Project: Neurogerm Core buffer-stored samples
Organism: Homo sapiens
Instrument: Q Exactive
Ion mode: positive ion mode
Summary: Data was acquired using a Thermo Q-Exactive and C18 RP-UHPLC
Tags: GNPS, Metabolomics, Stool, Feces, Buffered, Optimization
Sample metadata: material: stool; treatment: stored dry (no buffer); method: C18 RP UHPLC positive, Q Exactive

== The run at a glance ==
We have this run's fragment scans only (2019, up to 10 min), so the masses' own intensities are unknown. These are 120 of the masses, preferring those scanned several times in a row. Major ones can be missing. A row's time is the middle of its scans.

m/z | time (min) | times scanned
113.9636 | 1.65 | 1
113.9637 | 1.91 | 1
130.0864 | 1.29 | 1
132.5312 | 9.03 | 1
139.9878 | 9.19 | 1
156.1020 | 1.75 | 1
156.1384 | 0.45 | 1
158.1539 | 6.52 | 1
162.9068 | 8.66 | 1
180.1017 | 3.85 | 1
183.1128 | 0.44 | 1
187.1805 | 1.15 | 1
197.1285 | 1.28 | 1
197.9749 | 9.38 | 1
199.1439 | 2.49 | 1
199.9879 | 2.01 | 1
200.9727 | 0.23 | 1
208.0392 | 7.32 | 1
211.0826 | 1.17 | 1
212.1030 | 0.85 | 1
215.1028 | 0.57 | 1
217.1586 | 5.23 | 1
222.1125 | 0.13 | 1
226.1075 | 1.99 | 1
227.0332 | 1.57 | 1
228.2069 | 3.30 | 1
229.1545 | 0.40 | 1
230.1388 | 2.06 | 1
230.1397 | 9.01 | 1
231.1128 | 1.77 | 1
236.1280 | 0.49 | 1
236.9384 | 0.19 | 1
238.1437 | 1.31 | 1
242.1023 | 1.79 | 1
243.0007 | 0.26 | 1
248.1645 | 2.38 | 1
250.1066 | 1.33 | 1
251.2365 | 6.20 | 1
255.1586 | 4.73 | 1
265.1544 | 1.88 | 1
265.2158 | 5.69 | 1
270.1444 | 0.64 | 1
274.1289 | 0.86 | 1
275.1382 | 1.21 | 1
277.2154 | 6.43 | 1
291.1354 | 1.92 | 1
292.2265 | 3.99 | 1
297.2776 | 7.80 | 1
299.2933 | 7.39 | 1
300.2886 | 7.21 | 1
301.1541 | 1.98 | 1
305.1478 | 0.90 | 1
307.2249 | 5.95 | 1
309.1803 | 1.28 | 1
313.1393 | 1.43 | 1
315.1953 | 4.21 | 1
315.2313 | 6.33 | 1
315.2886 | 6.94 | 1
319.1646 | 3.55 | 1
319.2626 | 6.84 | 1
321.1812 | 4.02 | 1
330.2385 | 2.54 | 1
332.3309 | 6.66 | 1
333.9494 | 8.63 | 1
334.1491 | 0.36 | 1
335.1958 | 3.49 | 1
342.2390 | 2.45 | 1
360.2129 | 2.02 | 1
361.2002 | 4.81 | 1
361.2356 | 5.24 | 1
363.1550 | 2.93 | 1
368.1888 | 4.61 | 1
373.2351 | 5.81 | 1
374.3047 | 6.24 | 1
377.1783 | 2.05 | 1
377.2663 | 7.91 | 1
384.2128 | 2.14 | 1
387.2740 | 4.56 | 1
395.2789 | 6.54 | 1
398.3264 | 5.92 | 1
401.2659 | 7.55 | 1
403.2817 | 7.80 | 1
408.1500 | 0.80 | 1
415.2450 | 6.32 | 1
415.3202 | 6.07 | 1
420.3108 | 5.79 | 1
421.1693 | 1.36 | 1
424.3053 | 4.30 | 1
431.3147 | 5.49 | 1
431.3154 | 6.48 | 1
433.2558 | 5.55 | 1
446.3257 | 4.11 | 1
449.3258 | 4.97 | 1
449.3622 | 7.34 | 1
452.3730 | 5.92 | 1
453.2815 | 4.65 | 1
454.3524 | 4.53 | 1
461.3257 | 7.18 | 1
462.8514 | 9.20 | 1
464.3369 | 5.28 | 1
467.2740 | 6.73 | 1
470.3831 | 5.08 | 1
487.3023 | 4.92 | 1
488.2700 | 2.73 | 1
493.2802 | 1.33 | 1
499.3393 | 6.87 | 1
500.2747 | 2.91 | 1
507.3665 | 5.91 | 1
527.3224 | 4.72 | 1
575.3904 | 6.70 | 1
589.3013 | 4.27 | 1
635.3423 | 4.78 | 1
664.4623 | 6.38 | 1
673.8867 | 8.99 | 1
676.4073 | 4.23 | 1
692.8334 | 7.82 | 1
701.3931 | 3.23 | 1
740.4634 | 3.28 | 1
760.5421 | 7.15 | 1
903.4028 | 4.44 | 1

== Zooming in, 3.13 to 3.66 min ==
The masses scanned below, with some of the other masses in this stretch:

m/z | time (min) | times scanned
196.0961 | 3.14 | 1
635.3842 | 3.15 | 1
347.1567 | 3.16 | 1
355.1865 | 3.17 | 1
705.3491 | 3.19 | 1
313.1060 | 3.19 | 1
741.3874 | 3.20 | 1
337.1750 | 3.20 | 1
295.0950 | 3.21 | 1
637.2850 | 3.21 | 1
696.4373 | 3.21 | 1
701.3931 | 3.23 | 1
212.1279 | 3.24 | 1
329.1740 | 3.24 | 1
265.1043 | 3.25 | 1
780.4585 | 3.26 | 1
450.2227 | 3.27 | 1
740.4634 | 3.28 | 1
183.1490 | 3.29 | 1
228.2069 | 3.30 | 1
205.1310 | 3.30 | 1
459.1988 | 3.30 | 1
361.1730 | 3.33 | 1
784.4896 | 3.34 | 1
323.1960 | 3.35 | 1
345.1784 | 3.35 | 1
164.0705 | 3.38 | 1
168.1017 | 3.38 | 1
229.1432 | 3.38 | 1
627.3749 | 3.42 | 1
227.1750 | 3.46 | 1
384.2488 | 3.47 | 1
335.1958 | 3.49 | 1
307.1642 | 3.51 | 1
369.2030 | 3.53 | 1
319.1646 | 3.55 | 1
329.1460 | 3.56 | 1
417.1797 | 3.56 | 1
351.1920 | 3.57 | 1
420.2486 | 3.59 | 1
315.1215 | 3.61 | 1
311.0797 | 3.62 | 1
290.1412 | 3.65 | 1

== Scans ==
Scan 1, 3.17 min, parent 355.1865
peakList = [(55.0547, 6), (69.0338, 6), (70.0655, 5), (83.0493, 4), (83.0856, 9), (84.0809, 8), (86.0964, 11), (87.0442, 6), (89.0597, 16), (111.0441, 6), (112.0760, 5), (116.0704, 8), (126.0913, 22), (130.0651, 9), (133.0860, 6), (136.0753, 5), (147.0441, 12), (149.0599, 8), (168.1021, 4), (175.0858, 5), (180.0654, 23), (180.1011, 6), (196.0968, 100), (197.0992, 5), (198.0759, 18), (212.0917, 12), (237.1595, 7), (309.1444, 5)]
Tentative composition C17H27N2O6+. This ion alone may not settle the call.
Assigned peaks: 309.1444 = C15H21N2O5+; 237.1595 = C13H21N2O2+; 212.0917 = C10H14NO4+; 198.0759 = C9H12NO4+; 196.0968 = C10H14NO3+; 180.1011 = C10H14NO2+; 180.0654 = C9H10NO3+; 175.0858 = C10H11N2O+; 168.1021 = C9H14NO2+; 149.0599 = C9H9O2+; 147.0441 = C9H7O2+; 136.0753 = C8H10NO+; 133.0860 = C6H13O3+; 130.0651 = C9H8N+; 126.0913 = C7H12NO+; 116.0704 = C5H10NO2+; 112.0760 = C6H10NO+; 111.0441 = C6H7O2+; 89.0597 = C4H9O2+; 87.0442 = C4H7O2+; 86.0964 = C5H12N+; 84.0809 = C5H10N+; 83.0856 = C6H11+; 70.0655 = C4H8N+; 69.0338 = C4H5O+; 55.0547 = C4H7+

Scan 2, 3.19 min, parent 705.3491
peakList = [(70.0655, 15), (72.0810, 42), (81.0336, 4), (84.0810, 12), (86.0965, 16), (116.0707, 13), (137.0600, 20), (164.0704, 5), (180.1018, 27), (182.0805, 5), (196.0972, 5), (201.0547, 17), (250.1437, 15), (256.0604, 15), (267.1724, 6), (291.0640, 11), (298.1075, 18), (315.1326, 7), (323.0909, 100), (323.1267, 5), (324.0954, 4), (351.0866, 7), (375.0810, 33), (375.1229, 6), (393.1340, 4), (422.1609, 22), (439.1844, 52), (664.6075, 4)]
Tentative composition C38H49N4O9+.
Assigned peaks: 422.1609 = C24H24NO6+; 393.1340 = C23H21O6+; 323.1267 = C20H19O4+; 315.1326 = C17H19N2O4+; 298.1075 = C17H16NO4+; 256.0604 = C14H10NO4+; 250.1437 = C14H20NO3+; 201.0547 = C12H9O3+; 196.0972 = C10H14NO3+; 182.0805 = C9H12NO3+; 180.1018 = C10H14NO2+; 164.0704 = C9H10NO2+; 137.0600 = C8H9O2+; 116.0707 = C5H10NO2+; 86.0965 = C5H12N+; 84.0810 = C5H10N+; 81.0336 = C5H5O+; 72.0810 = C4H10N+; 70.0655 = C4H8N+

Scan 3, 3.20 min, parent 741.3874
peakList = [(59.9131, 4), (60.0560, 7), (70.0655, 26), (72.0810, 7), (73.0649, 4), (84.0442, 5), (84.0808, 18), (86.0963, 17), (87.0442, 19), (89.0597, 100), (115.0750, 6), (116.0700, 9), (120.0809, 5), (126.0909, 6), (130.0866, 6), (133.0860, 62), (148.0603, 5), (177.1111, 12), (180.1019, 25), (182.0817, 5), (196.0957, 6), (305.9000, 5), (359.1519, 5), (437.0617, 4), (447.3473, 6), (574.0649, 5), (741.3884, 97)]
Fragments with one fitting formula: 133.0860 C6H13O3+, 130.0866 C6H12NO2+, 120.0809 C8H10N+, 116.0700 C5H10NO2+, 89.0597 C4H9O2+, 87.0442 C4H7O2+, 86.0963 C5H12N+, 84.0808 C5H10N+, 84.0442 C4H6NO+, 72.0810 C4H10N+, 70.0655 C4H8N+. No formula scored well. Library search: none.

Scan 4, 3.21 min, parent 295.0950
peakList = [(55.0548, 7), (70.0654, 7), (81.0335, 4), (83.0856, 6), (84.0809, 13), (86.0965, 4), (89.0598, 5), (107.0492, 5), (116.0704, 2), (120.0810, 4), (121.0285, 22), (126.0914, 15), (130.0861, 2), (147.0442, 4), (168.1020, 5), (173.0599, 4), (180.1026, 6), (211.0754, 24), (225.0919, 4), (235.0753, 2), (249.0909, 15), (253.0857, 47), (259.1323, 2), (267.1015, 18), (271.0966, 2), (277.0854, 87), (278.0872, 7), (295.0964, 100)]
Neutral losses: H2O to 277.0854, CO to 267.1015, C2H2O to 253.0857, CH2O2 to 249.0909. Ranked ion formulas (unconfirmed): C13H16ClN4O2+, score 0.77; C10H19N2O6S+, score 0.21. The first would be C13H15ClN4O2 as [M+H]+. If C13H16ClN4O2+: assigned ions: 277.0854 C13H14ClN4O+, 267.1015 C12H16ClN4O+, 253.0857 C11H14ClN4O+, 249.0909 C12H14ClN4+, 211.0754 C9H12ClN4+, 180.1026 C10H14NO2+, 173.0599 C11H9O2+, 168.1020 C9H14NO2+, 147.0442 C9H7O2+, 126.0914 C7H12NO+, 120.0810 C8H10N+, 107.0492 C7H7O+, 86.0965 C5H12N+, 84.0809 C5H10N+, 83.0856 C6H11+, 81.0335 C5H5O+, 70.0654 C4H8N+, 55.0548 C4H7+. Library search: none.

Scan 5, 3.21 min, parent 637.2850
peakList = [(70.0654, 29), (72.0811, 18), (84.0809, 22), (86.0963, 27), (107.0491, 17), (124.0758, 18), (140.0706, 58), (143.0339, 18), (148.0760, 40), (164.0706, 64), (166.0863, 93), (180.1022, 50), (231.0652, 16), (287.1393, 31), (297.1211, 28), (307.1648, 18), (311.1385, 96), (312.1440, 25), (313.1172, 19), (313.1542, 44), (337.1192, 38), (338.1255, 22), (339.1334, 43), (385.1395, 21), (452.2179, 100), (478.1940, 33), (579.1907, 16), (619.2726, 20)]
Tentative composition C33H41N4O9+.
Assigned peaks: 478.1940 = C23H30N2O9+•; 452.2179 = C25H30N3O5+; 385.1395 = C20H21N2O6+; 339.1334 = C19H19N2O4+; 338.1255 = C19H18N2O4+•; 337.1192 = C19H17N2O4+; 313.1542 = C18H21N2O3+; 313.1172 = C17H17N2O4+; 311.1385 = C18H19N2O3+; 307.1648 = C16H23N2O4+; 287.1393 = C16H19N2O3+; 180.1022 = C10H14NO2+; 166.0863 = C9H12NO2+; 164.0706 = C9H10NO2+; 148.0760 = C9H10NO+; 143.0339 = C6H7O4+; 140.0706 = C7H10NO2+; 124.0758 = C7H10NO+; 107.0491 = C7H7O+; 86.0963 = C5H12N+; 84.0809 = C5H10N+; 72.0811 = C4H10N+; 70.0654 = C4H8N+

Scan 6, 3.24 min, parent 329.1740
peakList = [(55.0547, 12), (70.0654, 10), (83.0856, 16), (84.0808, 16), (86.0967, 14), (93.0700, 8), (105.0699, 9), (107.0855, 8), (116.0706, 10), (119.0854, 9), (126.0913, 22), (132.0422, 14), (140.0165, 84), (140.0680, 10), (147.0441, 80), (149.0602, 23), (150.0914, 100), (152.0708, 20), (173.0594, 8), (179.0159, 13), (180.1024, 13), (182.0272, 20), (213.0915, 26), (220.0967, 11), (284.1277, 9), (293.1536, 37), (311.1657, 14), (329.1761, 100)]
Neutral losses: 2 H2O to 293.1536. Fragments with one fitting formula: 152.0708 C8H10NO2+, 119.0854 C9H11+, 116.0706 C5H10NO2+, 107.0855 C8H11+, 105.0699 C8H9+, 93.0700 C7H9+, 86.0967 C5H12N+, 84.0808 C5H10N+, 83.0856 C6H11+, 70.0654 C4H8N+, 55.0547 C4H7+. No formula scored well. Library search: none.

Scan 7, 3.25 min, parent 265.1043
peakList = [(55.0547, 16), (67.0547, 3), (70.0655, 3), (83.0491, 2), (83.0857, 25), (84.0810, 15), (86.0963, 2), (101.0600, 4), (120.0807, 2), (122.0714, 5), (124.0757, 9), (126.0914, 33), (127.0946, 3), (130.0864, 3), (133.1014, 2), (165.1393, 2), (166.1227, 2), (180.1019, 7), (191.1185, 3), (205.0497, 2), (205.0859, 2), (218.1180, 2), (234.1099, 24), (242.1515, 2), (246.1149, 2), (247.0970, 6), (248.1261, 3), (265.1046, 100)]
Fragments with one fitting formula: 133.1014 C10H13+, 130.0864 C6H12NO2+, 120.0807 C8H10N+, 101.0600 C5H9O2+, 86.0963 C5H12N+, 84.0810 C5H10N+, 83.0857 C6H11+, 70.0655 C4H8N+, 67.0547 C5H7+, 55.0547 C4H7+. No formula scored well. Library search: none.

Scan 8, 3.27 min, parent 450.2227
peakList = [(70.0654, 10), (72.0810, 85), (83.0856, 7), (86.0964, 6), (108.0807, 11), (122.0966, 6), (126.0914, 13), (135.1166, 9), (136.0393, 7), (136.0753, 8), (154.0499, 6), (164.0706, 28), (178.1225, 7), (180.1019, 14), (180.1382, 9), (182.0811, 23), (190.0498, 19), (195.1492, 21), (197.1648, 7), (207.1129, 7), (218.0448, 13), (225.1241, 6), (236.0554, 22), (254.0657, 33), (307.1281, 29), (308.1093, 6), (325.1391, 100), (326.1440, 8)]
Ion C22H32N3O7+, likely [M+H]+ of C22H31N3O7; structure open.
Assigned peaks: 325.1391 = C15H21N2O6+; 307.1281 = C15H19N2O5+; 254.0657 = C11H12NO6+; 236.0554 = C11H10NO5+; 225.1241 = C11H17N2O3+; 218.0448 = C11H8NO4+; 207.1129 = C11H15N2O2+; 197.1648 = C11H21N2O+; 195.1492 = C11H19N2O+; 190.0498 = C10H8NO3+; 182.0811 = C9H12NO3+; 180.1382 = C11H18NO+; 180.1019 = C10H14NO2+; 178.1225 = C11H16NO+; 164.0706 = C9H10NO2+; 154.0499 = C7H8NO3+; 136.0753 = C8H10NO+; 136.0393 = C7H6NO2+; 135.1166 = C10H15+; 126.0914 = C7H12NO+; 122.0966 = C8H12N+; 108.0807 = C7H10N+; 86.0964 = C5H12N+; 83.0856 = C6H11+; 72.0810 = C4H10N+; 70.0654 = C4H8N+

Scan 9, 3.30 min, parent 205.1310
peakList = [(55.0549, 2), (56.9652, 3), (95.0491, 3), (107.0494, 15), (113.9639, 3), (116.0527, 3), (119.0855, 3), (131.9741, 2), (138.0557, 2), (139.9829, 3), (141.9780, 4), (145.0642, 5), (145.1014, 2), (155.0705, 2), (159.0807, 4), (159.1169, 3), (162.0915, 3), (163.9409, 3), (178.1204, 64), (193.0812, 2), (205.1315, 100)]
Composition C10H18N2NaO+; not identified further. A better scan would help confirm this.
Assigned peaks: 205.1315 = C10H18N2NaO+ (precursor); 178.1204 = C9H17NNaO+; 119.0855 = C9H11+; 107.0494 = C7H7O+; 95.0491 = C6H7O+

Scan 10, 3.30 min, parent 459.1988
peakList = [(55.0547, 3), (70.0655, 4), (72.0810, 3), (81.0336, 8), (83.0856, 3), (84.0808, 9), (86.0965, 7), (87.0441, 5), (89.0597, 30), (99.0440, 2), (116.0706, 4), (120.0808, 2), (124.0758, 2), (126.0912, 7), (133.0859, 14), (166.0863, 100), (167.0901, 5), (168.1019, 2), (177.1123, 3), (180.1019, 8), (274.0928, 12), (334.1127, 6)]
Fragments with one fitting formula: 89.0597 C4H9O2+, 86.0965 C5H12N+, 84.0808 C5H10N+, 81.0336 C5H5O+. No formula scored well. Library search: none.

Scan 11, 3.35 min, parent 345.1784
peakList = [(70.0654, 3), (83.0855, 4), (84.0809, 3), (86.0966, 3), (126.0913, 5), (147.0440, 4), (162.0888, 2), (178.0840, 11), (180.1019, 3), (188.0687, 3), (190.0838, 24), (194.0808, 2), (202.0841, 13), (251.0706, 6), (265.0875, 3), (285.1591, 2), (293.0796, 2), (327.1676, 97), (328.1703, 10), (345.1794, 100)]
Neutral losses: H2O to 327.1676. Ranked ion formulas (unconfirmed): C17H26N2NaO4+, score 0.23. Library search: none.

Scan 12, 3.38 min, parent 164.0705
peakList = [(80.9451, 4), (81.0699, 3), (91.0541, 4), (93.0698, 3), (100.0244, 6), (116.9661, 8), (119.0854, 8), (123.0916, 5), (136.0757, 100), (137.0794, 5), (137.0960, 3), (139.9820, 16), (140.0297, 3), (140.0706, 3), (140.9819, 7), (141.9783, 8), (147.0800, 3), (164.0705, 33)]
Composition C9H10NO2+; not identified further. A better scan would help confirm this.
Structure candidates for C9H11NO3 [M+H-H2O]+, most likely first: 0.13 Tyrosine, NC(Cc1ccc(O)cc1)C(=O)O; 0.87 none of these
Assigned peaks: 164.0705 = C9H10NO2+ (precursor); 136.0757 = C8H10NO+; 91.0541 = C7H7+

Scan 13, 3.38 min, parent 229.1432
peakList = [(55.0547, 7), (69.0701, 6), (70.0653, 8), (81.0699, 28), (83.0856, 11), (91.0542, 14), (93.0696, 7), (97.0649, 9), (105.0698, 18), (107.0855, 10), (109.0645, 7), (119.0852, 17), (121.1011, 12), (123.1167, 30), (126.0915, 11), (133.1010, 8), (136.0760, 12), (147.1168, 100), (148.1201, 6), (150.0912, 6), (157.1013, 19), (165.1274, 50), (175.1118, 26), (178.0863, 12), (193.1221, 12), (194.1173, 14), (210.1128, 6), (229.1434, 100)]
Likely the lipid FA 12:2;O2 (C12H20O4, [M+H]+).
Assigned peaks: 229.1434 = C12H21O4+ (precursor); 193.1221 = C12H17O2+; 175.1118 = C12H15O+; 165.1274 = C11H17O+; 157.1013 = C12H13+; 147.1168 = C11H15+; 133.1010 = C10H13+; 123.1167 = C9H15+; 121.1011 = C9H13+; 119.0852 = C9H11+; 109.0645 = C7H9O+; 107.0855 = C8H11+; 105.0698 = C8H9+; 97.0649 = C6H9O+; 93.0696 = C7H9+; 91.0542 = C7H7+; 83.0856 = C6H11+; 81.0699 = C6H9+; 69.0701 = C5H9+; 55.0547 = C4H7+

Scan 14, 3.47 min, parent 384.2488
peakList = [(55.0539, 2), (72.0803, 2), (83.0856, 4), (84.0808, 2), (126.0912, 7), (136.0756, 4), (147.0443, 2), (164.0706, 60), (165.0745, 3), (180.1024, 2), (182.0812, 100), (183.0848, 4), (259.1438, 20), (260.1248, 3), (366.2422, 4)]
Ranked ion formulas (unconfirmed): C19H34N3O5+, score 0.89. The first would be C19H33N3O5 as [M+H]+. If C19H34N3O5+: assigned product ions: 182.0812 C9H12NO3+, 164.0706 C9H10NO2+, 126.0912 C7H12NO+. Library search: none.

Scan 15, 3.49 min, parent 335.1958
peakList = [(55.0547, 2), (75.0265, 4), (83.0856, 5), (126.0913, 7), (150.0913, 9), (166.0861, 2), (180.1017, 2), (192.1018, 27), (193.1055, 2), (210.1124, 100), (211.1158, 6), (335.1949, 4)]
Tentative composition C18H27N2O4+.
Assigned peaks: 335.1949 = C18H27N2O4+ (precursor); 210.1124 = C11H16NO3+; 192.1018 = C11H14NO2+; 150.0913 = C9H12NO+; 126.0913 = C7H12NO+; 83.0856 = C6H11+

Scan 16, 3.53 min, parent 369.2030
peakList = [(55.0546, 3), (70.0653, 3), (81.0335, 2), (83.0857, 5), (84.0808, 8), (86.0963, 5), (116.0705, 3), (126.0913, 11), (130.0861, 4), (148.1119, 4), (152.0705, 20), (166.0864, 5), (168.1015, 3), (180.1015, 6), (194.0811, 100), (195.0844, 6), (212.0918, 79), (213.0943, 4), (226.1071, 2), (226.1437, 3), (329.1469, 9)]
Fragments with one fitting formula: 84.0808 C5H10N+, 83.0857 C6H11+. Ranked ion formulas (unconfirmed): C18H29N2O6+, score 0.09. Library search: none.

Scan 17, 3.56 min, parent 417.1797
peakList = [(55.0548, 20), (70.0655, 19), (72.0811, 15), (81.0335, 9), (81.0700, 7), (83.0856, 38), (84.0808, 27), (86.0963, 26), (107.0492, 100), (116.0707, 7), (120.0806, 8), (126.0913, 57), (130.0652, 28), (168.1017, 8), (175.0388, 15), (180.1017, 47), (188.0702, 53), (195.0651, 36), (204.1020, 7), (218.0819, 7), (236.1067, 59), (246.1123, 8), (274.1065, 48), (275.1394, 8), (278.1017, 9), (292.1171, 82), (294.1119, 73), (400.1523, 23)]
Ion C25H25N2O4+, likely [M+H]+ of C25H24N2O4; structure open. A better scan would help confirm this.
Assigned peaks: 400.1523 = C25H22NO4+; 294.1119 = C18H16NO3+; 275.1394 = C15H19N2O3+; 274.1065 = C15H16NO4+; 246.1123 = C14H16NO3+; 236.1067 = C16H14NO+; 218.0819 = C12H12NO3+; 204.1020 = C12H14NO2+; 195.0651 = C10H11O4+; 188.0702 = C11H10NO2+; 180.1017 = C10H14NO2+; 175.0388 = C10H7O3+; 168.1017 = C9H14NO2+; 130.0652 = C9H8N+; 126.0913 = C7H12NO+; 120.0806 = C8H10N+; 116.0707 = C5H10NO2+; 107.0492 = C7H7O+; 86.0963 = C5H12N+; 84.0808 = C5H10N+; 83.0856 = C6H11+; 81.0700 = C6H9+; 81.0335 = C5H5O+; 72.0811 = C4H10N+; 70.0655 = C4H8N+; 55.0548 = C4H7+

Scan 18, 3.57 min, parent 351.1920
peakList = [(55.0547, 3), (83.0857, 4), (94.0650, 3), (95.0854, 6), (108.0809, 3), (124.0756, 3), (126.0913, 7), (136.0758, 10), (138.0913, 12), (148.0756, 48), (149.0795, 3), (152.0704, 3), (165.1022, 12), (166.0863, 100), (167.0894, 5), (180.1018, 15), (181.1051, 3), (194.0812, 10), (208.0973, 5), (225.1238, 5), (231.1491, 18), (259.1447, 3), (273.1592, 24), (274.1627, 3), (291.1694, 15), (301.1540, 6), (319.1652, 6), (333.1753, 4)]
Tentative composition C18H27N2O5+.
Assigned peaks: 319.1652 = C17H23N2O4+; 301.1540 = C17H21N2O3+; 291.1694 = C16H23N2O3+; 273.1592 = C16H21N2O2+; 231.1491 = C14H19N2O+; 225.1238 = C11H17N2O3+; 208.0973 = C11H14NO3+; 194.0812 = C10H12NO3+; 180.1018 = C10H14NO2+; 166.0863 = C9H12NO2+; 165.1022 = C9H13N2O+; 148.0756 = C9H10NO+; 138.0913 = C8H12NO+; 136.0758 = C8H10NO+; 126.0913 = C7H12NO+; 95.0854 = C7H11+; 83.0857 = C6H11+

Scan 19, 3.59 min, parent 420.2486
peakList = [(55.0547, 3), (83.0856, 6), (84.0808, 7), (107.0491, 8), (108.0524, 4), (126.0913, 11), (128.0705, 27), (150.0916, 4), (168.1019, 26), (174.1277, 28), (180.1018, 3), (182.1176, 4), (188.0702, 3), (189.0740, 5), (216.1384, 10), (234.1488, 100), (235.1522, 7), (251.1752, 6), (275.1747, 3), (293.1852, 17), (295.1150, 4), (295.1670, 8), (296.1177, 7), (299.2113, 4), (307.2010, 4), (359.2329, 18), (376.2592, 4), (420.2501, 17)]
Tentative composition C22H34N3O5+.
Assigned peaks: 420.2501 = C22H34N3O5+ (precursor); 359.2329 = C21H31N2O3+; 293.1852 = C16H25N2O3+; 251.1752 = C14H23N2O2+; 234.1488 = C14H20NO2+; 216.1384 = C14H18NO+; 174.1277 = C12H16N+; 168.1019 = C9H14NO2+; 128.0705 = C6H10NO2+; 126.0913 = C7H12NO+; 107.0491 = C7H7O+; 84.0808 = C5H10N+; 83.0856 = C6H11+

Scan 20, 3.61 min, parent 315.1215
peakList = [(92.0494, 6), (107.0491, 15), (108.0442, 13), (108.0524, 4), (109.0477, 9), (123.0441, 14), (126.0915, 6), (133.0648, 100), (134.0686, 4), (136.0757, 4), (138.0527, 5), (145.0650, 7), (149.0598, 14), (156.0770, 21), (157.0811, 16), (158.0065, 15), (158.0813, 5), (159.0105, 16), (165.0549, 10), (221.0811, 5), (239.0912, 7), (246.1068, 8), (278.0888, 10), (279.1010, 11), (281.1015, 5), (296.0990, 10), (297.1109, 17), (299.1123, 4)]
Tentatively 4'-Hydroxyenterolactone, O=C1OCC(Cc2ccc(O)c(O)c2)C1Cc1cccc(O)c1 or a related isomer (C18H18O5, [M+H]+). Class: Furanoid lignans.
Assigned peaks: 297.1109 = C18H17O4+; 279.1010 = C18H15O3+; 239.0912 = C12H15O5+; 221.0811 = C12H13O4+; 165.0549 = C9H9O3+; 149.0598 = C9H9O2+; 145.0650 = C10H9O+; 133.0648 = C9H9O+; 123.0441 = C7H7O2+; 107.0491 = C7H7O+

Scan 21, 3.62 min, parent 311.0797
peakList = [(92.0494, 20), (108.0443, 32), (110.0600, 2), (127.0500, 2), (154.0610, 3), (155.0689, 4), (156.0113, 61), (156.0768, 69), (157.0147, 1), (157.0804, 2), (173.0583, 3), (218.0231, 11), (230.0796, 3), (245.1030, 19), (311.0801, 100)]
Putatively Sulfadimethoxine (C12H14N4O4S, [M+H]+): COc1cc(NS(=O)(=O)c2ccc(N)cc2)nc(OC)n1 The spectrum does not separate it from Sulfadoxine (COc1ncnc(NS(=O)(=O)c2ccc(N)cc2)c1OC). Compound class: Benzene and substituted derivatives.
Assigned peaks: 311.0801 = C12H15N4O4S+ (precursor); 245.1030 = C12H13N4O2+; 218.0231 = C6H8N3O4S+; 156.0768 = C6H10N3O2+; 156.0113 = C6H6NO2S+; 154.0610 = C6H8N3O2+; 127.0500 = C5H7N2O2+; 110.0600 = C6H8NO+; 108.0443 = C6H6NO+; 92.0494 = C6H6N+

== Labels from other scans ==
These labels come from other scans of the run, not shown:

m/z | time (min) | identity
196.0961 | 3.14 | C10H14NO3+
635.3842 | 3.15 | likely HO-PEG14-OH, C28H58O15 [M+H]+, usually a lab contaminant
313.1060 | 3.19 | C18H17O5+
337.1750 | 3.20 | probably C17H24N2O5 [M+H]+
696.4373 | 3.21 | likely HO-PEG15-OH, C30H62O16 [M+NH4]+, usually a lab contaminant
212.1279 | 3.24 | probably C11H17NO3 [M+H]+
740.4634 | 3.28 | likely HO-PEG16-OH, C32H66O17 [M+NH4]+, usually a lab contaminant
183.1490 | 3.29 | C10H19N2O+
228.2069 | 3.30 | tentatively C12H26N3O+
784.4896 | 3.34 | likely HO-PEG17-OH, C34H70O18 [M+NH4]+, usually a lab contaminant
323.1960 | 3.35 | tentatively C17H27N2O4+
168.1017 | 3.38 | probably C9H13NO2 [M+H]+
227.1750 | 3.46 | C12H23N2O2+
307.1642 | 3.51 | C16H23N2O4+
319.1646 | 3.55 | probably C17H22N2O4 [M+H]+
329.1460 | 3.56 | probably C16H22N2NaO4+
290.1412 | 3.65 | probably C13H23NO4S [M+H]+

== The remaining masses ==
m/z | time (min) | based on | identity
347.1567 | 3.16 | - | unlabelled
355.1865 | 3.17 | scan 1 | tentatively C17H27N2O6+
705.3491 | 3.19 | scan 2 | tentatively C38H49N4O9+
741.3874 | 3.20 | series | probably a PEG-type polymer or detergent, in a series with steps of C2H4O
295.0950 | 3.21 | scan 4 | unlabelled
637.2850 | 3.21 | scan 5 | tentatively C33H41N4O9+
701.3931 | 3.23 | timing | probably [M+Na]+ of the molecule that gives 696.4373 (likely HO-PEG15-OH), usually a lab contaminant
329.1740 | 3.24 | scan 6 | unlabelled
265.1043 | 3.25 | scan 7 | unlabelled
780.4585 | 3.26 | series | probably a PEG-type polymer or detergent, in a series with steps of C2H4O
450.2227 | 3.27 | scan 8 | probably C22H31N3O7 [M+H]+
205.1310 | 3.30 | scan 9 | probably C10H18N2NaO+
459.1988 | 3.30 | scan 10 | unlabelled
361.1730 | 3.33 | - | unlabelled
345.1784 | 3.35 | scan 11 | unlabelled
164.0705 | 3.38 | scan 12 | probably C9H10NO2+
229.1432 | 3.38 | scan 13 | likely FA 12:2;O2, C12H20O4 [M+H]+
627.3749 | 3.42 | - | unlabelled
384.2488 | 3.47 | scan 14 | unlabelled
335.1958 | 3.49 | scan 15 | tentatively C18H27N2O4+
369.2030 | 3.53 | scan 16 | unlabelled
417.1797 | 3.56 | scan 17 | probably C25H24N2O4 [M+H]+
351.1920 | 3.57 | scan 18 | tentatively C18H27N2O5+
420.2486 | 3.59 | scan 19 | tentatively C22H34N3O5+
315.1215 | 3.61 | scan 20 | tentatively 4'-Hydroxyenterolactone or an isomer, C18H18O5 [M+H]+
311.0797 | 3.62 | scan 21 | putatively Sulfadimethoxine or an isomer, C12H14N4O4S [M+H]+, often an added standard

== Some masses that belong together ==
- At 3.21 min, 2 masses probably come from one molecule, likely HO-PEG15-OH (C30H62O16), usually a lab contaminant: 696.4373 [M+NH4]+ and 701.3931 [M+Na]+.